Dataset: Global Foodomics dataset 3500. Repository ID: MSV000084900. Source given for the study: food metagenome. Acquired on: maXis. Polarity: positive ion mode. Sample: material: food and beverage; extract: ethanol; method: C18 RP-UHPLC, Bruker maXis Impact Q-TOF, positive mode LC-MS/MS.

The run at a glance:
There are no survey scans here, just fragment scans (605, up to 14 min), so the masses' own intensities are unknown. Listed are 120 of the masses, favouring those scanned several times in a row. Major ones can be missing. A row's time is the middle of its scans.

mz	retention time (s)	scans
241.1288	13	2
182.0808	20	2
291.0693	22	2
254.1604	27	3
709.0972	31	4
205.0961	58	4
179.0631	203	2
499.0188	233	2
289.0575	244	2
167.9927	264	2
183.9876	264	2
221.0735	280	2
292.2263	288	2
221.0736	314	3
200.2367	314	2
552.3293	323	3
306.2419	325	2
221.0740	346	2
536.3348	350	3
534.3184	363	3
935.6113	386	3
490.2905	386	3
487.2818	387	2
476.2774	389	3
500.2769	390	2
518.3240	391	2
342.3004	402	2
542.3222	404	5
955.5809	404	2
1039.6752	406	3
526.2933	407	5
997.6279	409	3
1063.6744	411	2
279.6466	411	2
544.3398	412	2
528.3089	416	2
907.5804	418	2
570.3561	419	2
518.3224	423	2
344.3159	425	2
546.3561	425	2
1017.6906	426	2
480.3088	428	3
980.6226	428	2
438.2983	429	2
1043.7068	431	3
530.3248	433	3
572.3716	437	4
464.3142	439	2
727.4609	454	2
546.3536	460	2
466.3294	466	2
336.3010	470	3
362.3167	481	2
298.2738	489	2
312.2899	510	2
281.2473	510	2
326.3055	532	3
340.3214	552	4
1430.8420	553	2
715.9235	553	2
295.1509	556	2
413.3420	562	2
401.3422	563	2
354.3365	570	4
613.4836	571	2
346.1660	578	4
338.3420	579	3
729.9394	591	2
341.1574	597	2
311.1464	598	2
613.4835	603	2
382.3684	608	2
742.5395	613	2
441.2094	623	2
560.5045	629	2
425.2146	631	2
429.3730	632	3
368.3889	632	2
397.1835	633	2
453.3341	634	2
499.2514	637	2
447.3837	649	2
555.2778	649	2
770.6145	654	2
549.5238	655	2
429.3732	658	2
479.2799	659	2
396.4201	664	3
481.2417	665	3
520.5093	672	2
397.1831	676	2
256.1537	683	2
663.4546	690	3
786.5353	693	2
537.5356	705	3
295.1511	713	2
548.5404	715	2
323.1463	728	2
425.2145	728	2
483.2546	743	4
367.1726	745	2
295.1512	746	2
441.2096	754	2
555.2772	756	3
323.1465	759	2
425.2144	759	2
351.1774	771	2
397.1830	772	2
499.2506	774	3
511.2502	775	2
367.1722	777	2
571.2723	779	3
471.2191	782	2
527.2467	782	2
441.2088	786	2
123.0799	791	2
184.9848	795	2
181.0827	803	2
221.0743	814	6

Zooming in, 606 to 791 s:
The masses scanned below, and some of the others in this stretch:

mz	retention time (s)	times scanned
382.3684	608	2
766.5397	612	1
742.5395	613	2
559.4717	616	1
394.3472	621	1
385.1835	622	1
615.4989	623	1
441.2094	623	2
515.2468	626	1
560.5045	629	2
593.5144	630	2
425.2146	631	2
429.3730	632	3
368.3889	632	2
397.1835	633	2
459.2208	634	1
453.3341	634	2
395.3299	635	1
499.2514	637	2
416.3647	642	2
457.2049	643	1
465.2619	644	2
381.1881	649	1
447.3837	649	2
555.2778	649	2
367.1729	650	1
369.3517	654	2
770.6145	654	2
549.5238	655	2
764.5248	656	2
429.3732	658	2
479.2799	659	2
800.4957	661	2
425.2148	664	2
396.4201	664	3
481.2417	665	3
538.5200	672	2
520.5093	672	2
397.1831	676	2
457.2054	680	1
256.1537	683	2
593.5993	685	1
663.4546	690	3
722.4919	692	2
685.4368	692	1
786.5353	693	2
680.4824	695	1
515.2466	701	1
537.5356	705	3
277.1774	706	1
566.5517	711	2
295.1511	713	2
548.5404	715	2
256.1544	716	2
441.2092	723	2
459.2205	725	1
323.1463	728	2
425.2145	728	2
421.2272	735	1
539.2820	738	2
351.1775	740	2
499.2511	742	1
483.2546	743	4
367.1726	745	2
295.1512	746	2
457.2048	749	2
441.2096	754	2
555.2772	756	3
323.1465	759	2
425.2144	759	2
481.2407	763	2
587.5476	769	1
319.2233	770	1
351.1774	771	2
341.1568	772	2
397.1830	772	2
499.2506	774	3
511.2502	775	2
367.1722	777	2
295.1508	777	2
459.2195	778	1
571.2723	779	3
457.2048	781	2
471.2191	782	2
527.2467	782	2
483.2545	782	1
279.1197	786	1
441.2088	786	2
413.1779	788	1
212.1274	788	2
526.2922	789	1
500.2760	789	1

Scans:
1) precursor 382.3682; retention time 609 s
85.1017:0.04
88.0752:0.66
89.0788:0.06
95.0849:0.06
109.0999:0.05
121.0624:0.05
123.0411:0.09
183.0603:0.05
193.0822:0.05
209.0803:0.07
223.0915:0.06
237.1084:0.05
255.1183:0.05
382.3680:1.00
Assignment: Tentative composition C24H48NO2+. This scan alone may not settle the call.
Peak formulas, by exact mass: 85.1017 C6H13+ | 88.0752 C4H10NO+ | 95.0849 C7H11+ | 109.0999 C8H13+ | 382.3680 C24H48NO2+ (precursor)

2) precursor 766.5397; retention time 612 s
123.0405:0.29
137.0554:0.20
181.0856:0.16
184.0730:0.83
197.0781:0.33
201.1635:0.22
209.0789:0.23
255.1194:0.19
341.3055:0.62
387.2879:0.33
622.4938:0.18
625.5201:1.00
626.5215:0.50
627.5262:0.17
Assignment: The ion is C43H77NO8P+.

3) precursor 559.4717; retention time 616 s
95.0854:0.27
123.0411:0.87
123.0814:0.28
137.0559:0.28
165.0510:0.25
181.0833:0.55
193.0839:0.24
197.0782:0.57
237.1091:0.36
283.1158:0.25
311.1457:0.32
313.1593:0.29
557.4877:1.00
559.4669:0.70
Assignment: Tentative composition C36H63O4+. This scan alone may not settle the call. Much of the strong signal is not assigned to this ion.

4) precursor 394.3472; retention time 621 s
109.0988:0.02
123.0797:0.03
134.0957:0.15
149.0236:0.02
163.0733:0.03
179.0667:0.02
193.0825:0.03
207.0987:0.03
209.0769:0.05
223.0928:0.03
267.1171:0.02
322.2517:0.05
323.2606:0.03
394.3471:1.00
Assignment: [M+H]+ of C28H43N; best candidate, uncertain: DODPA, CC(C)(C)CC(C)(C)c1ccc(Nc2ccc(C(C)(C)CC(C)(C)C)cc2)cc1.

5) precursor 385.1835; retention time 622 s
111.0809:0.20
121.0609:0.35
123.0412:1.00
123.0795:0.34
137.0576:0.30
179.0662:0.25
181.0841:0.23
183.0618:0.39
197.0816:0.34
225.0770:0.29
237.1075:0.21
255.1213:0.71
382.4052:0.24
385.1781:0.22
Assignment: No formula scored well. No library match.

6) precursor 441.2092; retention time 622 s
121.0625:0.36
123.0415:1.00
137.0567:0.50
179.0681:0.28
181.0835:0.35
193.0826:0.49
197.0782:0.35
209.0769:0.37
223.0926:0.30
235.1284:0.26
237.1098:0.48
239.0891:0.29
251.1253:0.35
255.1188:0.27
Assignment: C20H34NaO9+; most likely C20H34O9 as [M+Na]+. No structure assigned. This scan alone may not settle the call.
Peak formulas, by exact mass: 121.0625 C6H10NaO+ | 137.0567 C6H10NaO2+ | 179.0681 C8H12NaO3+ | 181.0835 C8H14NaO3+ | 193.0826 C9H14NaO3+ | 197.0782 C8H14NaO4+ | 209.0769 C9H14NaO4+ | 223.0926 C10H16NaO4+ | 235.1284 C12H20NaO3+ | 237.1098 C11H18NaO4+ | 239.0891 C10H16NaO5+ | 251.1253 C12H20NaO4+ (loss of C8H14O5) | 255.1188 C11H20NaO5+ (loss of C9H14O4)

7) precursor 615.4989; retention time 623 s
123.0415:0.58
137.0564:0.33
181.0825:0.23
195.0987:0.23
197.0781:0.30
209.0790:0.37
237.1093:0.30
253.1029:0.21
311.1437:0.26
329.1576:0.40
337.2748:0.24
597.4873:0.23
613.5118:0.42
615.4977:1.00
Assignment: Tentative composition C39H67O5+. This scan alone may not settle the call.

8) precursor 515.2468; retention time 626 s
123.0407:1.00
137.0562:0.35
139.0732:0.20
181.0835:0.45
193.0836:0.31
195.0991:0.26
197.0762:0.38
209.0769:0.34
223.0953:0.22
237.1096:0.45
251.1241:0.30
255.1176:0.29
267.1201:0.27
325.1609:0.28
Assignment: C23H40NaO11+; most likely C23H40O11 as [M+Na]+. No structure assigned.
Peak formulas, by exact mass: 137.0562 C6H10NaO2+ | 139.0732 C6H12NaO2+ | 181.0835 C8H14NaO3+ | 193.0836 C9H14NaO3+ | 195.0991 C9H16NaO3+ | 209.0769 C9H14NaO4+ | 223.0953 C12H15O4+ | 237.1096 C11H18NaO4+ | 251.1241 C12H20NaO4+ | 267.1201 C12H20NaO5+ | 325.1609 C15H26NaO6+ (loss of C8H14O5)

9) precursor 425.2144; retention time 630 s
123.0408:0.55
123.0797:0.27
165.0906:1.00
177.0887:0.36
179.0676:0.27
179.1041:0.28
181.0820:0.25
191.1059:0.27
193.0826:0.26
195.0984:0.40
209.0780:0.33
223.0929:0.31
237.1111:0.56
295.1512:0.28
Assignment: C20H34NaO8+; most likely C20H34O8 as [M+Na]+. No structure assigned. This scan alone may not settle the call.
Peak formulas, by exact mass: 123.0797 C8H11O+ | 165.0906 C10H13O2+ | 177.0887 C9H14NaO2+ | 179.0676 C8H12NaO3+ | 179.1041 C9H16NaO2+ | 181.0820 C8H14NaO3+ | 191.1059 C12H15O2+ | 193.0826 C9H14NaO3+ | 195.0984 C9H16NaO3+ | 209.0780 C9H14NaO4+ | 223.0929 C10H16NaO4+ | 237.1111 C13H17O4+ | 295.1512 C14H24NaO5+ (loss of C6H10O3)

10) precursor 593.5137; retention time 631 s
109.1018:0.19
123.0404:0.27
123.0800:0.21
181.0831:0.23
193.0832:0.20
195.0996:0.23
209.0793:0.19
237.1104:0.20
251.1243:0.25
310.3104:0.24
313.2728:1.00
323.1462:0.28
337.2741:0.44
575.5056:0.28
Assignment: Tentative composition C37H69O5+.

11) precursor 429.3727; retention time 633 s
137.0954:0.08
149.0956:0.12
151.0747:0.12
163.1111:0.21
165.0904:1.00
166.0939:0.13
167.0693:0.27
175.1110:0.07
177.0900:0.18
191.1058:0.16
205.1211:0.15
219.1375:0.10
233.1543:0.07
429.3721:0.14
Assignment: Tentative composition C29H49O2+.
Peak formulas, by exact mass: 137.0954 C9H13O+ | 149.0956 C10H13O+ | 151.0747 C9H11O2+ | 163.1111 C11H15O+ | 165.0904 C10H13O2+ | 175.1110 C12H15O+ | 177.0900 C11H13O2+ | 191.1058 C12H15O2+ | 205.1211 C13H17O2+ | 219.1375 C14H19O2+ | 429.3721 C29H49O2+ (precursor)

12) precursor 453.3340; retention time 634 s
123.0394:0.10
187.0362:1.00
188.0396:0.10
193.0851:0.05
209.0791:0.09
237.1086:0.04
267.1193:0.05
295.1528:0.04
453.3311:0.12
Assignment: Tentative composition C28H46NaO3+. This ion alone may not settle the call.
Peak formulas, by exact mass: 187.0362 C9H8NaO3+ | 193.0851 C11H13O3+ | 453.3311 C28H46NaO3+ (precursor)

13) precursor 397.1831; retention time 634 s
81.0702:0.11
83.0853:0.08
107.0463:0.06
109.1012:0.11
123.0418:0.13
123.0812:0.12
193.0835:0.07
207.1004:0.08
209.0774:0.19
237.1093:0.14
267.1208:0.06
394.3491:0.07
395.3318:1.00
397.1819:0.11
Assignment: The ion is C18H30NaO8+. This scan alone may not settle the call.

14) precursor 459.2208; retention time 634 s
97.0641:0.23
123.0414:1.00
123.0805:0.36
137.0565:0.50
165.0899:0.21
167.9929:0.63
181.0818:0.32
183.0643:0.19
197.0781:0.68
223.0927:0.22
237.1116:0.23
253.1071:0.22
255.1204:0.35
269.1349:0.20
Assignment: Small ions: 123.0805 C8H11O+. No formula scored well. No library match.

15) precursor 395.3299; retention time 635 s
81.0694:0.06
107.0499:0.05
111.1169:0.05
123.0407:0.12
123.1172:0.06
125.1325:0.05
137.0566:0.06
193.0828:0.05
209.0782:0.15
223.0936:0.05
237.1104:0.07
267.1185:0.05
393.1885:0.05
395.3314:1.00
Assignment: Small ions: 125.1325 C9H17+, 111.1169 C8H15+, 81.0694 C6H9+. No formula scored well. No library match.

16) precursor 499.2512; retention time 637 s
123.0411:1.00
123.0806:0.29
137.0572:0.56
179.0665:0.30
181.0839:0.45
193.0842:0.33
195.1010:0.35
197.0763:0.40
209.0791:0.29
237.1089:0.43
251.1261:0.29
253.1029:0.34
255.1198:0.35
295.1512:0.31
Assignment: Small ions: 123.0806 C8H11O+. No formula scored well. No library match.

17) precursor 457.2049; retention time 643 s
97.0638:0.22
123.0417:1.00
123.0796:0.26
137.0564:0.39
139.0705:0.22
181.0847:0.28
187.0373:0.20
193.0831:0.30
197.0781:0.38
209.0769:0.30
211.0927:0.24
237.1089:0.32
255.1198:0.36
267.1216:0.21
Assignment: C20H34NaO10+; most likely C20H34O10 as [M+Na]+. No structure assigned. This scan alone may not settle the call.
Peak formulas, by exact mass: 97.0638 C6H9O+ | 123.0796 C8H11O+ | 137.0564 C6H10NaO2+ | 181.0847 C10H13O3+ | 187.0373 C11H7O3+ | 193.0831 C9H14NaO3+ | 197.0781 C8H14NaO4+ | 209.0769 C9H14NaO4+ | 211.0927 C9H16NaO4+ | 237.1089 C11H18NaO4+ | 255.1198 C11H20NaO5+ | 267.1216 C14H19O5+

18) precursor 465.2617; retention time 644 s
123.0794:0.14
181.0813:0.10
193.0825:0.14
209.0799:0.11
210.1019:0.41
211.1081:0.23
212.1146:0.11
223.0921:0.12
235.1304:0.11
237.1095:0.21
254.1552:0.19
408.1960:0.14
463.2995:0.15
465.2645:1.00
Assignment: No formula scored well. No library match.

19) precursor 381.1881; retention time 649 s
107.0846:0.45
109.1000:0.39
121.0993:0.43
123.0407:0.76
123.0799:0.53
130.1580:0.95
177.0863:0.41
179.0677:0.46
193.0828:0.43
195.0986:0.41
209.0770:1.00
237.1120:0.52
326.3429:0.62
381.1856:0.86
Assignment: Tentative composition C18H30NaO7+. The call may need more than this one scan.
Peak formulas, by exact mass: 107.0846 C8H11+ | 109.1000 C8H13+ | 123.0799 C8H11O+ | 179.0677 C8H12NaO3+ | 193.0828 C9H14NaO3+ (loss of C9H16O4) | 195.0986 C9H16NaO3+ (loss of C9H14O4) | 209.0770 C9H14NaO4+ (loss of C9H16O3) | 237.1120 C13H17O4+ | 381.1856 C18H30NaO7+ (precursor)

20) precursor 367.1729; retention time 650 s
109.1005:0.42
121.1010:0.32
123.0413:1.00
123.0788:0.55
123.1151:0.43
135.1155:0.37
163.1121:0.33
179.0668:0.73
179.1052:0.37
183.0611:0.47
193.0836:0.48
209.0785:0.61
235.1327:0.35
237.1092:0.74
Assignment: Tentative composition C17H28NaO7+. The call may need more than this one scan.
Peak formulas, by exact mass: 109.1005 C8H13+ | 121.1010 C9H13+ | 135.1155 C10H15+ | 179.0668 C8H12NaO3+ (loss of C9H16O4) | 179.1052 C11H15O2+ (loss of C6H13NaO5) | 183.0611 C7H12NaO4+ (loss of C10H16O3) | 193.0836 C9H14NaO3+ (loss of C8H14O4) | 209.0785 C9H14NaO4+ (loss of C8H14O3) | 235.1327 C14H19O3+ | 237.1092 C11H18NaO4+ (loss of C6H10O3)

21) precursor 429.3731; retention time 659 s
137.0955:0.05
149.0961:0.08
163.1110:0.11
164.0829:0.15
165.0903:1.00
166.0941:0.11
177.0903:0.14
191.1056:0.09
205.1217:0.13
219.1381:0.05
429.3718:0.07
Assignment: C29H49O2+; most likely C29H48O2 as [M+H]+. No structure assigned.
Peak formulas, by exact mass: 137.0955 C9H13O+ | 149.0961 C10H13O+ | 163.1110 C11H15O+ | 164.0829 C10H12O2+• | 165.0903 C10H13O2+ | 177.0903 C11H13O2+ | 191.1056 C12H15O2+ | 205.1217 C13H17O2+ | 219.1381 C14H19O2+ | 429.3718 C29H49O2+ (precursor)

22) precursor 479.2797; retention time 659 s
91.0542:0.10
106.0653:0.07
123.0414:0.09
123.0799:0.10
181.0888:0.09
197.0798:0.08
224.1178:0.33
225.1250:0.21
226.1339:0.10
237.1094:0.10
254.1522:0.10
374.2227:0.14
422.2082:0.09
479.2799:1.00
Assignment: Small ions: 123.0799 C8H11O+, 106.0653 C7H8N+, 91.0542 C7H7+. No formula scored well. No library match.

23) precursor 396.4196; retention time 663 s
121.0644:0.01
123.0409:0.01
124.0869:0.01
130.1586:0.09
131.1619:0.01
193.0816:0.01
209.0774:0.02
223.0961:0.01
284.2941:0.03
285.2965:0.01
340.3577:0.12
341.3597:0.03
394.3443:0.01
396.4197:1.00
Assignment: The ion is C26H54NO+. This scan alone may not settle the call.

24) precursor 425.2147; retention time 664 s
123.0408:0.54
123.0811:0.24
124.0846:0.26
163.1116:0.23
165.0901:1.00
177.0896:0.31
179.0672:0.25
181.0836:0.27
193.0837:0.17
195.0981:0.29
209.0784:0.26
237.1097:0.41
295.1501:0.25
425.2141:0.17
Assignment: C20H34NaO8+; most likely C20H34O8 as [M+Na]+. No structure assigned. This scan alone may not settle the call.
Peak formulas, by exact mass: 163.1116 C11H15O+ | 165.0901 C10H13O2+ | 177.0896 C11H13O2+ | 179.0672 C8H12NaO3+ | 181.0836 C8H14NaO3+ | 193.0837 C9H14NaO3+ | 195.0981 C9H16NaO3+ | 209.0784 C9H14NaO4+ | 237.1097 C11H18NaO4+ (loss of C9H16O4) | 295.1501 C14H24NaO5+ (loss of C6H10O3) | 425.2141 C20H34NaO8+ (precursor)

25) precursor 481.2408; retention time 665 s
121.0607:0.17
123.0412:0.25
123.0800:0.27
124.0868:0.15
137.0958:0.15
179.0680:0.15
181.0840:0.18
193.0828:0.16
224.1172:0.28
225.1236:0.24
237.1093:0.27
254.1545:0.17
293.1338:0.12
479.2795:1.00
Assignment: Small ions: 137.0958 C9H13O+, 123.0800 C8H11O+. No formula scored well. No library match.

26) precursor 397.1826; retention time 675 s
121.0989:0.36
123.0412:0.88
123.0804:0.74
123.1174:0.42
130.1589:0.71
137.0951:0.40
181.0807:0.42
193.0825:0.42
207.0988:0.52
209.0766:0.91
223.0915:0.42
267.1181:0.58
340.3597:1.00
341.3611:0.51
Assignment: Small ions: 130.1589 C8H20N+, 123.0804 C8H11O+. No formula scored well. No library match.

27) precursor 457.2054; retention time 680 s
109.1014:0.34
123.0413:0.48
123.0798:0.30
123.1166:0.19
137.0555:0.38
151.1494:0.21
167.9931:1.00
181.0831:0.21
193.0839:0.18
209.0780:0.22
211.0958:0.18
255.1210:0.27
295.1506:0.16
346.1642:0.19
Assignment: Neutral losses: C6H10O5 to 295.1506. Small ions: 123.1166 C9H15+, 109.1014 C8H13+. No formula scored well. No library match.

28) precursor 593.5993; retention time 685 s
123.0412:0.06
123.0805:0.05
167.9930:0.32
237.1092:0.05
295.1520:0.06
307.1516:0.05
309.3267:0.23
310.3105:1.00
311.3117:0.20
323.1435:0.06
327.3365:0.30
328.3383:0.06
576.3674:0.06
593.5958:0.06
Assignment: Tentatively CCCCCCCCCCCCCCCCCC(=O)NCCNC(=O)CCCCCCCCCCCCCCCCC or a related isomer (C38H76N2O2, [M+H]+).
Peak formulas, by exact mass: 123.0805 C8H11O+ | 310.3105 C20H40NO+ | 327.3365 C20H43N2O+ | 593.5958 C38H77N2O2+ (precursor)

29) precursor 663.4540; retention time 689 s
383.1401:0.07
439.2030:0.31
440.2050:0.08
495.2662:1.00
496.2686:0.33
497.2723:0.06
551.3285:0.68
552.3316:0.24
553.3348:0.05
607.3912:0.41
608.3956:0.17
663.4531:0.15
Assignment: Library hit: Tris(2,4-di-tert-butylphenyl)phosphate; C42H63O4P; [M+H]+; CC(C)(C)c1ccc(OP(=O)(Oc2ccc(C(C)(C)C)cc2C(C)(C)C)Oc2ccc(C(C)(C)C)cc2C(C)(C)C)c(C(C)(C)C)c1.
Peak formulas, by exact mass: 383.1401 C22H24O4P+ | 439.2030 C26H32O4P+ | 495.2662 C30H40O4P+ (loss of C12H24) | 551.3285 C34H48O4P+ (loss of C8H16) | 607.3912 C38H56O4P+ (loss of C4H8) | 663.4531 C42H64O4P+ (precursor)

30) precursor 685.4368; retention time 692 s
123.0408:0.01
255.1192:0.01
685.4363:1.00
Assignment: Appears at about the same time as scan 29, and the two masses fit one molecule, C42H63O4P, as [M+H]+ there and [M+Na]+ here. So this ion is probably C42H63NaO4P+.

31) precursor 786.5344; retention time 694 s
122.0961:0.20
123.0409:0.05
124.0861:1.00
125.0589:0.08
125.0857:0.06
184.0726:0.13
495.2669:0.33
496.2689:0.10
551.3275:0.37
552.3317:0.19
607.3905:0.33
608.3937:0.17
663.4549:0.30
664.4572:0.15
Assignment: Small ions: 124.0861 C6H10N3+, 122.0961 C8H12N+. No formula scored well. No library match.

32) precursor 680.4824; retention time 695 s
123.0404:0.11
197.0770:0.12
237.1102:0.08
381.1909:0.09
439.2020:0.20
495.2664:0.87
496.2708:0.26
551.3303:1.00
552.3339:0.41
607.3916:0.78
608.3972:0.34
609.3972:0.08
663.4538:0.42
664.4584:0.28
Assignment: Comes out with scan 29, and together they fit one molecule, C42H63O4P, as [M+H]+ there and [M+NH4]+ here. The ion is then C42H67NO4P+.

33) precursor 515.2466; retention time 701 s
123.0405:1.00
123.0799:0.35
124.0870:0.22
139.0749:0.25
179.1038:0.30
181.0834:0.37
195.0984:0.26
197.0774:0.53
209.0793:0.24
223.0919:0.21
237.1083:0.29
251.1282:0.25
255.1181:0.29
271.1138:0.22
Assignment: Tentative composition C21H35N6O9+. The call may need more than this one scan.
Peak formulas, by exact mass: 123.0799 C8H11O+ | 124.0870 C6H10N3+ | 139.0749 C8H11O2+ | 179.1038 C7H11N6+ | 195.0984 C7H11N6O+ | 197.0774 C6H9N6O2+ | 209.0793 C11H13O4+ | 251.1282 C15H15N4+

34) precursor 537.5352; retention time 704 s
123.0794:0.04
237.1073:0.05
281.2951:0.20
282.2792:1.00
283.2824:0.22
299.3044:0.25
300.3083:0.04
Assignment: Tentatively N-[2-(hexadecanoylamino)ethyl]hexadecanamide, CCCCCCCCCCCCCCCC(=O)NCCNC(=O)CCCCCCCCCCCCCCC or a related isomer (C34H68N2O2, [M+H]+).
Peak formulas, by exact mass: 123.0794 C8H11O+ | 281.2951 C18H37N2+ | 282.2792 C18H36NO+ | 299.3044 C18H39N2O+

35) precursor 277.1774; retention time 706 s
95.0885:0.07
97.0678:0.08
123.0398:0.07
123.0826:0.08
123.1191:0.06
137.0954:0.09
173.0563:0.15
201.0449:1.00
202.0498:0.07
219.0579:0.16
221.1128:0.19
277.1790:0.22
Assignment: Neutral losses: C4H8 to 221.1128. Small ions: 137.0954 C9H13O+. No formula scored well. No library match.

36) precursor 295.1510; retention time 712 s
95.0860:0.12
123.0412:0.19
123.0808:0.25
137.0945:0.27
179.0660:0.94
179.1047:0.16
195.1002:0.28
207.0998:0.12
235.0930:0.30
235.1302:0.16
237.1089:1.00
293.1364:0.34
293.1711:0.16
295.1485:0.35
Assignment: Tentative composition C14H24NaO5+. This scan alone may not settle the call.
Peak formulas, by exact mass: 95.0860 C7H11+ | 123.0808 C8H11O+ (loss of C6H13NaO4) | 195.1002 C11H15O3+ | 207.0998 C12H15O3+ | 235.0930 C11H16NaO4+ (loss of C3H8O) | 235.1302 C12H20NaO3+ (loss of C2H4O2) | 237.1089 C11H18NaO4+ (loss of C3H6O) | 295.1485 C14H24NaO5+ (precursor)
Candidates for C14H24O5 [M+Na]+, with the chance of each: 1,2-bis[(4S)-2,2-dimethyl-1,3-dioxolan-4-yl]but-3-en-2-ol, C=CC(O)(CC1COC(C)(C)O1)C1COC(C)(C)O1 (12%) | none of these (88%)

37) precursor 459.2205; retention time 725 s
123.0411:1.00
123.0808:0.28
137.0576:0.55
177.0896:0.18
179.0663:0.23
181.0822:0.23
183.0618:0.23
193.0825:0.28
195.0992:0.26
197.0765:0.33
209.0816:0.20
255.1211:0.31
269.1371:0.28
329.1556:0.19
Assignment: Likely magnesium adduct ion: MgC16H38N3O8Cl+.

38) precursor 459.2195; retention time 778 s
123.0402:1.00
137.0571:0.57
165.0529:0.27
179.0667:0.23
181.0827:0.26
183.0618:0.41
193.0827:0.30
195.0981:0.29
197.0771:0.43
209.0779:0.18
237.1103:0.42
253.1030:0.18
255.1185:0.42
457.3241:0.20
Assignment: Tentative composition C20H36NaO10+. This ion alone may not settle the call.
Peak formulas, by exact mass: 137.0571 C6H10NaO2+ | 179.0667 C8H12NaO3+ | 181.0827 C8H14NaO3+ | 183.0618 C7H12NaO4+ | 193.0827 C9H14NaO3+ | 195.0981 C9H16NaO3+ | 197.0771 C8H14NaO4+ | 209.0779 C9H14NaO4+ | 237.1103 C13H17O4+ | 253.1030 C11H18NaO5+ | 255.1185 C11H20NaO5+

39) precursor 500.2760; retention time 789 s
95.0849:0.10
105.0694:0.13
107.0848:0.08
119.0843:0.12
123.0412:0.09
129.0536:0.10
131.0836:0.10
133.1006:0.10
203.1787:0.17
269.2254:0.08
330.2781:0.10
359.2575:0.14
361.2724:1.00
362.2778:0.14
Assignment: Tentatively the lipid LPE 20:5 (C25H42NO7P, [M+H]+). This scan alone may not settle the call.
Peak formulas, by exact mass: 95.0849 C7H11+ | 105.0694 C8H9+ | 107.0848 C8H11+ | 119.0843 C9H11+ | 129.0536 C6H9O3+ | 133.1006 C10H13+ | 203.1787 C15H23+ | 269.2254 C20H29+ | 330.2781 C22H36NO+ (loss of C3H7O6P) | 359.2575 C23H35O3+ (loss of C2H8NO4P) | 361.2724 C23H37O3+ (loss of C2H6NO4P)

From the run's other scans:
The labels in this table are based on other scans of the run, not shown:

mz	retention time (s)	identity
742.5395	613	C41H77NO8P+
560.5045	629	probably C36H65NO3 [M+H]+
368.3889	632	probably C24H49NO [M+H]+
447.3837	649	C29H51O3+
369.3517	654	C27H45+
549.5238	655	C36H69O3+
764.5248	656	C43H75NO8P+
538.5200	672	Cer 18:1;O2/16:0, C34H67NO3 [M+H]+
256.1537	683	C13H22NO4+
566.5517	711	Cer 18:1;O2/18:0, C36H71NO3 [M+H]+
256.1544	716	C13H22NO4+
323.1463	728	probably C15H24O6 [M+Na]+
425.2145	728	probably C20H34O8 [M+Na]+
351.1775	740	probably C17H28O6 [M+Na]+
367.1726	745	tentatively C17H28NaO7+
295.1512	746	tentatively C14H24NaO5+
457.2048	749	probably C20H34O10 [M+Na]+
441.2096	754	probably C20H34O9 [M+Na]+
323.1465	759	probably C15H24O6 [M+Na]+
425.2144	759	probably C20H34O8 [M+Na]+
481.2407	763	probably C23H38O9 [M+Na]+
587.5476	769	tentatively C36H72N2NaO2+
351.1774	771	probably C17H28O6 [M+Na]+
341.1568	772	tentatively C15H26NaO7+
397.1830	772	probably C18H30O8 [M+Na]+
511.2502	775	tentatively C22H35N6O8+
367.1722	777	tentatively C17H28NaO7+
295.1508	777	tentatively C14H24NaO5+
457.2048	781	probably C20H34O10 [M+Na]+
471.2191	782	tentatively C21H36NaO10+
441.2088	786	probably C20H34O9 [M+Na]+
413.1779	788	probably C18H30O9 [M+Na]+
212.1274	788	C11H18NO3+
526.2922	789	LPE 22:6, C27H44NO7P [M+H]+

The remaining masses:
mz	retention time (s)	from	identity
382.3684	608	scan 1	tentatively C24H48NO2+
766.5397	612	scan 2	probably C43H77NO8P+
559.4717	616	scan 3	tentatively C36H63O4+ (the spectrum may be mixed)
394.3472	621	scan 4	tentatively DODPA, C28H43N [M+H]+, usually a lab contaminant
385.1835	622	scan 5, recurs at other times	no label (perhaps background, or a peak's tail)
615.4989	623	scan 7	tentatively C39H67O5+
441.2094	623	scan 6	probably C20H34O9 [M+Na]+
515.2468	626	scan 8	probably C23H40O11 [M+Na]+
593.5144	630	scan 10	tentatively C37H69O5+
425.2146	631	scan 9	probably C20H34O8 [M+Na]+
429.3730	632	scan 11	tentatively C29H49O2+
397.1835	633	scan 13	probably C18H30NaO8+
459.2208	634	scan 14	no label
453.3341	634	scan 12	tentatively C28H46NaO3+
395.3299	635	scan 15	no label
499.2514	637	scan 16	no label
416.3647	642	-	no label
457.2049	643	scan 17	probably C20H34O10 [M+Na]+
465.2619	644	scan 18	no label
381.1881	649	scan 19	tentatively C18H30NaO7+
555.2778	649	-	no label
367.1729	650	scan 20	tentatively C17H28NaO7+
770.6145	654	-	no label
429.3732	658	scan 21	probably C29H48O2 [M+H]+
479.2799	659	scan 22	no label
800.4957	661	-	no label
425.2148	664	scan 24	probably C20H34O8 [M+Na]+
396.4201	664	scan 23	probably C26H54NO+
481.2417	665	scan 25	no label
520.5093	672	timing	probably [M+H-H2O]+ of the molecule that gives 538.5200 (Cer 18:1;O2/16:0)
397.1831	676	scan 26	no label
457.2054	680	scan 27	no label
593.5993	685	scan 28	tentatively CCCCCCCCCCCCCCCCCC(=O)NCCNC(=O)CCCCCCCCCCCCCCCCC or an isomer, C38H76N2O2 [M+H]+, usually a lab contaminant
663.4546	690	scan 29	putatively Tris(2,4-di-tert-butylphenyl)phosphate, C42H63O4P [M+H]+, usually a lab contaminant
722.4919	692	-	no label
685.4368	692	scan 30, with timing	probably [M+Na]+ of the molecule that gives 663.4546 (putatively Tris(2,4-di-tert-butylphenyl)phosphate), usually a lab contaminant
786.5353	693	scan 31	no label
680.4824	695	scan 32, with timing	probably [M+NH4]+ of the molecule that gives 663.4546 (putatively Tris(2,4-di-tert-butylphenyl)phosphate), usually a lab contaminant
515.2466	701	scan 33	tentatively C21H35N6O9+
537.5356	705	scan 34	tentatively N-[2-(hexadecanoylamino)ethyl]hexadecanamide or an isomer, C34H68N2O2 [M+H]+, usually a lab contaminant
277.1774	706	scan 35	no label
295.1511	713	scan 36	tentatively C14H24NaO5+
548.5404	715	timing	probably [M+H-H2O]+ of the molecule that gives 566.5517 (Cer 18:1;O2/18:0)
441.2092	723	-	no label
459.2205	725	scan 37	probably a magnesium adduct ion
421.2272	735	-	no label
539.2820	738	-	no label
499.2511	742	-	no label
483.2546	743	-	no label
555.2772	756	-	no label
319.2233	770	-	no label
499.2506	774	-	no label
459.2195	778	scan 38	tentatively C20H36NaO10+
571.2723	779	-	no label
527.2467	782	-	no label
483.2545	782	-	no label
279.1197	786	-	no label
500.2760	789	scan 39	tentatively LPE 20:5, C25H42NO7P [M+H]+

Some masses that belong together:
- At 672 s, 2 masses probably come from one molecule, Cer 18:1;O2/16:0 (C34H67NO3): 538.5200 [M+H]+ and 520.5093 [M+H-H2O]+.
- At 690 s, 3 masses probably come from one molecule, putatively Tris(2,4-di-tert-butylphenyl)phosphate (C42H63O4P), usually a lab contaminant: 663.4546 [M+H]+, 685.4368 [M+Na]+ and 680.4824 [M+NH4]+.
- At 711 s, 2 masses probably come from one molecule, Cer 18:1;O2/18:0 (C36H71NO3): 566.5517 [M+H]+ and 548.5404 [M+H-H2O]+.